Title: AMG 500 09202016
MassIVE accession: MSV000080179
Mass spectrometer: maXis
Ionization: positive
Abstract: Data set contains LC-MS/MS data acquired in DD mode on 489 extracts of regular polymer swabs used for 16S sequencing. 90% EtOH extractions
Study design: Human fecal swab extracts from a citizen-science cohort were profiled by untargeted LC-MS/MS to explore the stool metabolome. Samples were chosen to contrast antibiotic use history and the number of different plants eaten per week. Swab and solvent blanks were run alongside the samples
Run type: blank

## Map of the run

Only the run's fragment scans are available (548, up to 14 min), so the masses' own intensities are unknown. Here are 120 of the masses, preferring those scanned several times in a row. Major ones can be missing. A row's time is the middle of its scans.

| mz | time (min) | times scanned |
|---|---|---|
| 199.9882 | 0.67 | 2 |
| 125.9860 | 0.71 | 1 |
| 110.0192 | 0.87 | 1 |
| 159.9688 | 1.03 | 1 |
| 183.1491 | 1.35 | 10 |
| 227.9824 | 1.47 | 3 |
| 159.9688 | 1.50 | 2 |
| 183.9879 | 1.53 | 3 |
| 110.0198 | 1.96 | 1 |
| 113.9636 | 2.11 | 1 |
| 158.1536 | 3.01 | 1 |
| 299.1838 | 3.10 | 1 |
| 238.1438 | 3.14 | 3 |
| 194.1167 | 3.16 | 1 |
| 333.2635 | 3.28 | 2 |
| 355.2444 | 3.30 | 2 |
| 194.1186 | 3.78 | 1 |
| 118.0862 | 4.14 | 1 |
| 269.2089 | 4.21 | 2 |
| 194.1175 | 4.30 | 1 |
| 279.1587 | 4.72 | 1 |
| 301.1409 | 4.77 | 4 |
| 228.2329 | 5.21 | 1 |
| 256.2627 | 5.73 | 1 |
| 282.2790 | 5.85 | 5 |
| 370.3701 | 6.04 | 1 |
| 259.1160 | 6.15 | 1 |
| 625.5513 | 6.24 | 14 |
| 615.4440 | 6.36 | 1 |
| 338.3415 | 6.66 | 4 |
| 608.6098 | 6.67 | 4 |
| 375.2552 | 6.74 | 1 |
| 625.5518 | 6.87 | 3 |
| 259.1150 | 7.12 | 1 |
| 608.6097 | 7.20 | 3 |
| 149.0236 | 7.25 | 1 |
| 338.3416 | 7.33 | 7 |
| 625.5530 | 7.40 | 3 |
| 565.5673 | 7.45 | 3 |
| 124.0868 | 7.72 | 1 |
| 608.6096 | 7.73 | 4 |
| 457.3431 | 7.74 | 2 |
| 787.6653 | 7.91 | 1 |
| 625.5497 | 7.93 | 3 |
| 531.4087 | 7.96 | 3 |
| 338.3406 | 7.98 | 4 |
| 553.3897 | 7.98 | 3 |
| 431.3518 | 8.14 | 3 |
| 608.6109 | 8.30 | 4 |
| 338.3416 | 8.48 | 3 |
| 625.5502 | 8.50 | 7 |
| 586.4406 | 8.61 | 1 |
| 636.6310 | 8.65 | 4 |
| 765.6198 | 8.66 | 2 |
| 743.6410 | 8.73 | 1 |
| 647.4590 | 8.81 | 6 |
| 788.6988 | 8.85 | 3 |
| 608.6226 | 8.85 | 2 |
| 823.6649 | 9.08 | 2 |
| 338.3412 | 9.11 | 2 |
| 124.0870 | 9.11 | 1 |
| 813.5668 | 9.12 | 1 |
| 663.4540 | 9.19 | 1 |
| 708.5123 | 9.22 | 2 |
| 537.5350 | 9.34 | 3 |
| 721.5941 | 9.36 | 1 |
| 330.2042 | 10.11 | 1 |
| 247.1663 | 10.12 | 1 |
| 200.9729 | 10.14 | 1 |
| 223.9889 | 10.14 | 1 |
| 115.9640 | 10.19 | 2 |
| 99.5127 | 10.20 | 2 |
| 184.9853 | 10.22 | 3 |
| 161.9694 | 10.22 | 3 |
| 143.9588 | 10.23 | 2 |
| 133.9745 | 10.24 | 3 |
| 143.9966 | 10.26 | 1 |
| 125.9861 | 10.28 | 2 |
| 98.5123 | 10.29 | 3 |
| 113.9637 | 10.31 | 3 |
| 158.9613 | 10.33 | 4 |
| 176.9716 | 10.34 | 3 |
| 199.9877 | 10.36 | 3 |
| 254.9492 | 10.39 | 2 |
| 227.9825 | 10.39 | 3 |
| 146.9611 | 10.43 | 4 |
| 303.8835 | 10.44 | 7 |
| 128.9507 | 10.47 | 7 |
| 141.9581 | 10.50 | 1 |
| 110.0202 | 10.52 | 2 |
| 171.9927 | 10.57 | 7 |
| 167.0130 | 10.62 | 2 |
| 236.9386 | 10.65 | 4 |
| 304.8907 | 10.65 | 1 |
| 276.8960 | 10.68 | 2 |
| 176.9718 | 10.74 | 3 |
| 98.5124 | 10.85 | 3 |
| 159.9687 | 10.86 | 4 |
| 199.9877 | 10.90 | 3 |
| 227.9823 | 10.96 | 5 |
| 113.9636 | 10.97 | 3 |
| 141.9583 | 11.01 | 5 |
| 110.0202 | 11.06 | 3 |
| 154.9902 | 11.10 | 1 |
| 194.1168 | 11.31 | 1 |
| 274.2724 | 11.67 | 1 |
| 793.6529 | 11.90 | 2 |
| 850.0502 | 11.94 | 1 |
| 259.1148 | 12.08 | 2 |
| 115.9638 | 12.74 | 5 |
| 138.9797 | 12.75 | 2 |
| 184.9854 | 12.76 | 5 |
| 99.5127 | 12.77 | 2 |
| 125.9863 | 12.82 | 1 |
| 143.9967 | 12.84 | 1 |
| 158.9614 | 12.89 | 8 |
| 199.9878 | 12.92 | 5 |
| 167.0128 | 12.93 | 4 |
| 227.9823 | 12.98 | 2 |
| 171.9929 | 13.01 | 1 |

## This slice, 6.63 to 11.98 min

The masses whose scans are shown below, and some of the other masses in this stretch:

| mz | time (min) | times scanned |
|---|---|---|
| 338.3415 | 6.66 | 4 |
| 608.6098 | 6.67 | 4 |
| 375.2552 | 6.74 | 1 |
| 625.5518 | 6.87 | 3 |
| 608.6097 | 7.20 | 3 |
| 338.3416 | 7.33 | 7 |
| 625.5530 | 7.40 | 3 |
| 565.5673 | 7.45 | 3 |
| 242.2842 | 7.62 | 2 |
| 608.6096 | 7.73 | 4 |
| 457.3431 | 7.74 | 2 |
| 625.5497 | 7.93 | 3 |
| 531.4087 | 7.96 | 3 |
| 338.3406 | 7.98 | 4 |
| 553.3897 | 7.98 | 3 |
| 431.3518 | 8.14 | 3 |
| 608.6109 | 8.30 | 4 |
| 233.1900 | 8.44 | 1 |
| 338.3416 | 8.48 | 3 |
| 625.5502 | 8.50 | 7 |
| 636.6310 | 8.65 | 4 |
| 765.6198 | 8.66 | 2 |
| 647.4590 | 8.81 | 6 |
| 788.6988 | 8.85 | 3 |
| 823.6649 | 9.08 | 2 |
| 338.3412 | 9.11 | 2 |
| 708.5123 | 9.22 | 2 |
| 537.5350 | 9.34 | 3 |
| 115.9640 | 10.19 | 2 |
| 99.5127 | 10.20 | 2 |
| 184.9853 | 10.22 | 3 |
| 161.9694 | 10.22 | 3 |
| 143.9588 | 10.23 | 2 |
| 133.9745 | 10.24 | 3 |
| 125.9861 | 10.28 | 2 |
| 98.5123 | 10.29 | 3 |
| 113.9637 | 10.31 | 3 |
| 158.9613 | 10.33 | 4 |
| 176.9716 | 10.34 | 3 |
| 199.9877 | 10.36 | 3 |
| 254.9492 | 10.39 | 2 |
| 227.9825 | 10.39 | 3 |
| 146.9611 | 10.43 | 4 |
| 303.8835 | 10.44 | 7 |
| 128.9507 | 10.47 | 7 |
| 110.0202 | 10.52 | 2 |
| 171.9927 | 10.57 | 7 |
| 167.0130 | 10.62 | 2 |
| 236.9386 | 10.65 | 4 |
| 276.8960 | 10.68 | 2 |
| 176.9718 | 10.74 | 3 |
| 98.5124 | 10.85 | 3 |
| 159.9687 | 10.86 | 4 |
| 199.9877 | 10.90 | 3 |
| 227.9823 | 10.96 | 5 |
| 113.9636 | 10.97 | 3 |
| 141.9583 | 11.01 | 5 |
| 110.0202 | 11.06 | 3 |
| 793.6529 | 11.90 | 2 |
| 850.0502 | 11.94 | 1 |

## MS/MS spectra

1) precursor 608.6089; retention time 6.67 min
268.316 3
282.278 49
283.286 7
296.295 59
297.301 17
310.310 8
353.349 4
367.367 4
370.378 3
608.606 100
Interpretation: Ion formula probably C38H78N3O2+.
Peaks: 608.606 = precursor; 370.378 = C22H48N3O+; 367.367 = C23H47N2O+; 310.310 = C20H40NO+; 296.295 = C19H38NO+; 282.278 = C18H36NO+

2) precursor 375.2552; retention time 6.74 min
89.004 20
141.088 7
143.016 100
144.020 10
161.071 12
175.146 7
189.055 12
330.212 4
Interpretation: Tentatively ethyl 3-(3-dodecoxy-3-oxopropyl)sulfanylpropanoate, CCCCCCCCCCCCOC(=O)CCSCCC(=O)OCC or a related isomer (C20H38O4S, [M+H]+).
Peaks: 143.016 = C6H7O2S+; 89.004 = C3H5OS+

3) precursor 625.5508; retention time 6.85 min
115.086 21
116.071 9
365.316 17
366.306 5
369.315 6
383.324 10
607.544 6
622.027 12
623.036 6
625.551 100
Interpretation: Ion C37H73N2O5+, likely [M+H]+ of C37H72N2O5; structure open.

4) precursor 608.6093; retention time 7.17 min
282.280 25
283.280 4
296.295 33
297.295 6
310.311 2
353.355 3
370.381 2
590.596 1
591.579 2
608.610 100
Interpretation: Ion formula probably C38H78N3O2+.
Peaks: 608.610 = precursor; 591.579 = C38H75N2O2+ (NH3 lost); 590.596 = C38H76N3O+ (H2O lost); 310.311 = C20H40NO+; 296.295 = C19H38NO+; 282.280 = C18H36NO+

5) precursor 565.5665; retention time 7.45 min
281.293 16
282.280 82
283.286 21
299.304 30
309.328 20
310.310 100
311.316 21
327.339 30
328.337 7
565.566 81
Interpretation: [M+H]+ of C36H72N2O2; probably N-[2-(hexadecanoylamino)ethyl]octadecanamide, CCCCCCCCCCCCCCCCCC(=O)NCCNC(=O)CCCCCCCCCCCCCCC or a near isomer.
Peaks: 565.566 = precursor; 310.310 = C20H40NO+; 309.328 = C20H41N2+; 299.304 = C18H39N2O+; 282.280 = C18H36NO+; 281.293 = C18H37N2+

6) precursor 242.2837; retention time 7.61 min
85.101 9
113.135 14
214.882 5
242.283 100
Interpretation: The ion is C16H36N+.

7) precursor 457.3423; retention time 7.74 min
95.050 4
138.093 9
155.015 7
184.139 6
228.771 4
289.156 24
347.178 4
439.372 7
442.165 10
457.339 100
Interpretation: Ion formula probably C24H51NaO4P+. Another ion of the same compound would help confirm this.

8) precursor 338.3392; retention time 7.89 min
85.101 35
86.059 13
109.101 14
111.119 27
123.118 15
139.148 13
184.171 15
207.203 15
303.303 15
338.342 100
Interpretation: Ion formula probably C22H44NO+. This scan alone may not settle the call.

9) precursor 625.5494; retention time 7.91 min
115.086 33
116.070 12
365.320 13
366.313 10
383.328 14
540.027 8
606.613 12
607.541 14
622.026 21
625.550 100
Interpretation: [M+H]+ of C37H72N2O5; probably NAOrn 15:0/17:0, CCCCCCCCCCCCCCC(=O)OC(CCCCCCCC)CCCCCCCC(=O)NC(CCCN)C(=O)O or a near isomer.

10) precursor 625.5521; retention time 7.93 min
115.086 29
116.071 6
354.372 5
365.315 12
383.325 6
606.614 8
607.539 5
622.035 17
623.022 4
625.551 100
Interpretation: Ion C37H73N2O5+, likely [M+H]+ of C37H72N2O5; structure open.
Structure candidates for C37H72N2O5 [M+H]+, most likely first: Ornithine-containing lipid, CC(C)CCCCCCCCCCCC(=O)OC(CCCCCCCCCCCC(C)C)CC(=O)NC(CCCN)C(=O)O: 0.19; CCCCCCCCCCCCCCCC(=O)OC(CCCCCCCC)CCCCCCC(=O)NC(CCCN)C(=O)O: 0.13; CCCCCCCCCCCCCCCC(=O)OC(CCCCCCCCCCCCC)CC(=O)NC(CCCN)C(=O)O: 0.08; NAOrn 15:0/17:0, CCCCCCCCCCCCCCC(=O)OC(CCCCCCCC)CCCCCCCC(=O)NC(CCCN)C(=O)O: 0.05; other: 0.55
Peaks: 625.551 = precursor; 607.539 = C37H71N2O4+ (H2O lost); 383.325 = C22H43N2O3+; 365.315 = C22H41N2O2+; 354.372 = C23H48NO+; 116.071 = C5H10NO2+; 115.086 = C5H11N2O+

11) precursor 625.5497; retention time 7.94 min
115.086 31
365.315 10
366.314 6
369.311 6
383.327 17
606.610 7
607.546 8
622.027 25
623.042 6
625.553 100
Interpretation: Ion C37H73N2O5+, likely [M+H]+ of C37H72N2O5; structure open.
Structure candidates for C37H72N2O5 [M+H]+, most likely first: Ornithine-containing lipid, CC(C)CCCCCCCCCCCC(=O)OC(CCCCCCCCCCCC(C)C)CC(=O)NC(CCCN)C(=O)O: 0.18; CCCCCCCCCCCCCCCC(=O)OC(CCCCCCCC)CCCCCCC(=O)NC(CCCN)C(=O)O: 0.08; CCCCCCCCCCCCCCCC(=O)OC(CCCCCCCCCCCCC)CC(=O)NC(CCCN)C(=O)O: 0.05; CCCCCCCCCCCCCC(=O)OC(CCCCCCCCC)CCCCCCCC(=O)NC(CCCN)C(=O)O: 0.04; NAOrn 15:0/17:0, CCCCCCCCCCCCCCC(=O)OC(CCCCCCCC)CCCCCCCC(=O)NC(CCCN)C(=O)O: 0.04; other: 0.61
Peaks: 625.553 = precursor; 383.327 = C22H43N2O3+; 369.311 = C21H41N2O3+; 365.315 = C22H41N2O2+; 115.086 = C5H11N2O+

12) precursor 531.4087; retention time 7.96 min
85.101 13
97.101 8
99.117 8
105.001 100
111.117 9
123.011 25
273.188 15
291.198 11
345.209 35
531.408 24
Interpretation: [M+H]+ of C30H58O5S; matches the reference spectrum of O=C(CCSCCC(=O)OCCCCCCCCCCCC)OCCCCCCC(O)CCCCC. Chain isomers are possible.
Peaks: 531.408 = precursor; 345.209 = C18H33O4S+ (C12H26O lost); 291.198 = C15H31O3S+; 273.188 = C15H29O2S+; 123.011 = C3H7O3S+; 111.117 = C8H15+; 105.001 = C3H5O2S+; 99.117 = C7H15+; 97.101 = C7H13+; 85.101 = C6H13+

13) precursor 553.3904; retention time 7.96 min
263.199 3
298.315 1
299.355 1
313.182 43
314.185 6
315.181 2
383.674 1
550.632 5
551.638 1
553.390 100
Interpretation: Elutes with scan 12, and together they fit one molecule, C30H58O5S, as [M+H]+ there and [M+Na]+ here. That would make the ion C30H58NaO5S+.
Structure candidates for C30H58O5S [M+Na]+, most likely first: Didodecyl 3,3'-sulphinylbispropionate, CCCCCCCCCCCCOC(=O)CC[S+]([O-])CCC(=O)OCCCCCCCCCCCC: 0.35; other: 0.65

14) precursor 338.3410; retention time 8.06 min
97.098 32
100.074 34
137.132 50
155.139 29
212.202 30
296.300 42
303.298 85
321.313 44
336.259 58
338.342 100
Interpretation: Ion formula probably C22H44NO+. Some main peaks are unassigned, so the spectrum may be mixed.

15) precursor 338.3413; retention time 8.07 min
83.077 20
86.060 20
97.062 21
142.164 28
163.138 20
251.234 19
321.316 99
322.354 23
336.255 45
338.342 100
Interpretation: Ion formula probably C22H44NO+.

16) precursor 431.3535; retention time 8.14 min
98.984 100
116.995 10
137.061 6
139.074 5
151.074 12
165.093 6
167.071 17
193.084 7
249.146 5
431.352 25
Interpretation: Ion formula probably C28H47O3+. This scan alone may not settle the call. Some main peaks are unassigned, so the spectrum may be mixed.

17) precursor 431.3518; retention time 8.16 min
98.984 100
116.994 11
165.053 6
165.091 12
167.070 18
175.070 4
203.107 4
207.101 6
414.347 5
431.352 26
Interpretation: Ion formula probably C28H47O3+. This scan alone may not settle the call. Some main peaks are unassigned, so the spectrum may be mixed.

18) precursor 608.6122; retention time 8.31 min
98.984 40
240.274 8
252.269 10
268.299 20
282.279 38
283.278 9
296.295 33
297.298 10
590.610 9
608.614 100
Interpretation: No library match. No formula scored well.

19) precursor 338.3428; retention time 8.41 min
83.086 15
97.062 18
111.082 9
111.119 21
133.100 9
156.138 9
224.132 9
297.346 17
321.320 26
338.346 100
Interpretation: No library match. No formula scored well.

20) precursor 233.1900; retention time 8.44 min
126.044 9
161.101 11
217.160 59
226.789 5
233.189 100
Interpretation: Ion C16H25O+, likely [M+H]+ of C16H24O; structure open.
Structure candidates for C16H24O [M+H]+, most likely first: CC=C1C=C(C(C)(C)C)C(=O)C(C(C)(C)C)=C1: 0.07; CC1c2cc(cc(C(C)(C)C)c2O)CC1(C)C: 0.03; other: 0.90
Peaks: 233.189 = precursor; 217.160 = C15H21O+ (CH4 lost)

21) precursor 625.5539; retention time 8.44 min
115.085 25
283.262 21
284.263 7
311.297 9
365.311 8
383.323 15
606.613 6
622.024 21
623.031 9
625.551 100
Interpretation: Ion formula probably C37H73N2O5+. This scan alone may not settle the call.

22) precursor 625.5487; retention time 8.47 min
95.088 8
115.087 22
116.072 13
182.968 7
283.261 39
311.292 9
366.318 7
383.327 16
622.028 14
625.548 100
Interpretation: Ion formula probably C37H73N2O5+. This scan alone may not settle the call.

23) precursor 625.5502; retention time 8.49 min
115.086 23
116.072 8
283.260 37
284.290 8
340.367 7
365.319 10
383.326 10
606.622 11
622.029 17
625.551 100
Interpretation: Ion formula probably C37H73N2O5+.

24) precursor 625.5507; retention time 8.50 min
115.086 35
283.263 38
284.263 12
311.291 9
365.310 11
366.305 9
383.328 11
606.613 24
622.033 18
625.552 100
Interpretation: Ion formula probably C37H73N2O5+.

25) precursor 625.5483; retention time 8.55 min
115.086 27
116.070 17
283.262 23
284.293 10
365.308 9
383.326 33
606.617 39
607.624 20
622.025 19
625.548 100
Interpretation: Ion formula probably C37H73N2O5+. This scan alone may not settle the call.
Peaks: 625.548 = precursor; 383.326 = C22H43N2O3+; 284.293 = C18H38NO+; 283.262 = C18H35O2+; 116.070 = C5H10NO2+; 115.086 = C5H11N2O+

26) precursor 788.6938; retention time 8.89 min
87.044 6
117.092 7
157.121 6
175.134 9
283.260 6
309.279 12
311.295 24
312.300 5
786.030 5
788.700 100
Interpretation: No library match. No formula scored well.

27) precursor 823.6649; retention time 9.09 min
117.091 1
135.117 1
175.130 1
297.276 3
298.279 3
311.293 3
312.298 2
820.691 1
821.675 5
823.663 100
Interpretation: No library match. No formula scored well.

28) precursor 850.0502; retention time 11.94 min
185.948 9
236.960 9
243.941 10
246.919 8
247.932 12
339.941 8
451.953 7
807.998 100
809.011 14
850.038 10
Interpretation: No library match. No formula scored well. Precursor loses C3H6 to 807.998.

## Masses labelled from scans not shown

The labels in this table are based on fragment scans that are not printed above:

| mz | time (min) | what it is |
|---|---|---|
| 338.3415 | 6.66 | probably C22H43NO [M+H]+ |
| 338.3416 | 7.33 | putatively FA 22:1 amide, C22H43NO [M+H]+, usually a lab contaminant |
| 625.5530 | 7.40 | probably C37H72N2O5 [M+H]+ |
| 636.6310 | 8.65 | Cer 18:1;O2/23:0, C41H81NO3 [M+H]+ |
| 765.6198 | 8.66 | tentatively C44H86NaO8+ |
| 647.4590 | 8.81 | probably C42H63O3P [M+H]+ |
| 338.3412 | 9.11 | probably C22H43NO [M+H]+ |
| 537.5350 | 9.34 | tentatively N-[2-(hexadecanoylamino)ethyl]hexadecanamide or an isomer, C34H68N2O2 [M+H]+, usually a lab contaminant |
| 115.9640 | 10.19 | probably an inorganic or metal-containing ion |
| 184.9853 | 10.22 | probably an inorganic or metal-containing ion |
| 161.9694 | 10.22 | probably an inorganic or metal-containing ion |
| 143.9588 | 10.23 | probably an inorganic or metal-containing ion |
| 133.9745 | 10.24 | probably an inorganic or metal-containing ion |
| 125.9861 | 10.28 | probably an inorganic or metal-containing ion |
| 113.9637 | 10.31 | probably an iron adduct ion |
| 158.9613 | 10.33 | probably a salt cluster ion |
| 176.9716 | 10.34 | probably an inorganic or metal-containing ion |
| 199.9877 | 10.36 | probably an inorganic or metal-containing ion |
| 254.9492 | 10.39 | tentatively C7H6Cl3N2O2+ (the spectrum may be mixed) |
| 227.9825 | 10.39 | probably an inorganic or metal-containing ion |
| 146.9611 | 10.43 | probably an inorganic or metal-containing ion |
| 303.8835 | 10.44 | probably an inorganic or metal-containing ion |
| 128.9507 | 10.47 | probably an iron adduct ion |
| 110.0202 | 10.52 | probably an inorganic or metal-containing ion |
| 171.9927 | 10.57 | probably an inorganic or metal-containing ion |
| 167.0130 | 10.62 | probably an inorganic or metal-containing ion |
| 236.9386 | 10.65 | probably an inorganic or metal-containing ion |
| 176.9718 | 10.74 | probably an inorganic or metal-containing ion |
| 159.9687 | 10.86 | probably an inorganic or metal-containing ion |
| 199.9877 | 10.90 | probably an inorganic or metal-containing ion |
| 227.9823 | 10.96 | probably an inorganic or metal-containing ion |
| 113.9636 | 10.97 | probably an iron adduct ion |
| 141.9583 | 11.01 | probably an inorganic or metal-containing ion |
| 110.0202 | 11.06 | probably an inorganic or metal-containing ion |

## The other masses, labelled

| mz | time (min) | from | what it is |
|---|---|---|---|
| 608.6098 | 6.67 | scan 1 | tentatively C38H78N3O2+ |
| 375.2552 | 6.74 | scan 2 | tentatively ethyl 3-(3-dodecoxy-3-oxopropyl)sulfanylpropanoate or an isomer, C20H38O4S [M+H]+, usually a lab contaminant |
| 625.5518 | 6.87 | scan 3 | probably C37H72N2O5 [M+H]+ |
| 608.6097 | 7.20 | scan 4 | tentatively C38H78N3O2+ |
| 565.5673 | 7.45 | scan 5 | likely N-[2-(hexadecanoylamino)ethyl]octadecanamide or an isomer, C36H72N2O2 [M+H]+, usually a lab contaminant |
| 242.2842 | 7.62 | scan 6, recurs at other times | probably C16H36N+ (perhaps background, or a peak's tail) |
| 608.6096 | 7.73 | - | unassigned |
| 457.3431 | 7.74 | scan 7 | tentatively C24H51NaO4P+ |
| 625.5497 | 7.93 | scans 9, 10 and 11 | likely NAOrn 15:0/17:0 or an isomer, C37H72N2O5 [M+H]+ |
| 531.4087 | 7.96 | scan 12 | putatively CCCCCCCCCCCCOC(=O)CCSCCC(=O)OCCCCCCC(O)CCCCC or an isomer, C30H58O5S [M+H]+, usually a lab contaminant |
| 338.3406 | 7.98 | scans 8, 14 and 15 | tentatively C22H44NO+ |
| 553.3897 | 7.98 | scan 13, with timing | probably [M+Na]+ of the molecule that gives 531.4087 (putatively CCCCCCCCCCCCOC(=O)CCSCCC(=O)OCCCCCCC(O)CCCCC or an isomer), usually a lab contaminant |
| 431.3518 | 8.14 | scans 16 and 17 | tentatively C28H47O3+ (the spectrum may be mixed) |
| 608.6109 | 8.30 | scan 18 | unassigned |
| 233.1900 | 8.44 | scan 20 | probably C16H24O [M+H]+ |
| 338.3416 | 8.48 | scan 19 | unassigned |
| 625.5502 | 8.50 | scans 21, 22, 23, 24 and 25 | tentatively C37H73N2O5+ |
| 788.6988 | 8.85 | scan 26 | unassigned |
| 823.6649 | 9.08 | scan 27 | unassigned |
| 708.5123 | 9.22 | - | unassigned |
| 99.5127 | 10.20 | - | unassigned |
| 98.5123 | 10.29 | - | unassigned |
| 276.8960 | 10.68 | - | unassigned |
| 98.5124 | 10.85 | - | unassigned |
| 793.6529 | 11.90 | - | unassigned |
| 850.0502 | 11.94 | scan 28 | unassigned |

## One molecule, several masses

- At 7.96 min, 2 masses probably come from one molecule, putatively CCCCCCCCCCCCOC(=O)CCSCCC(=O)OCCCCCCC(O)CCCCC or an isomer (C30H58O5S), usually a lab contaminant: 531.4087 [M+H]+ and 553.3897 [M+Na]+.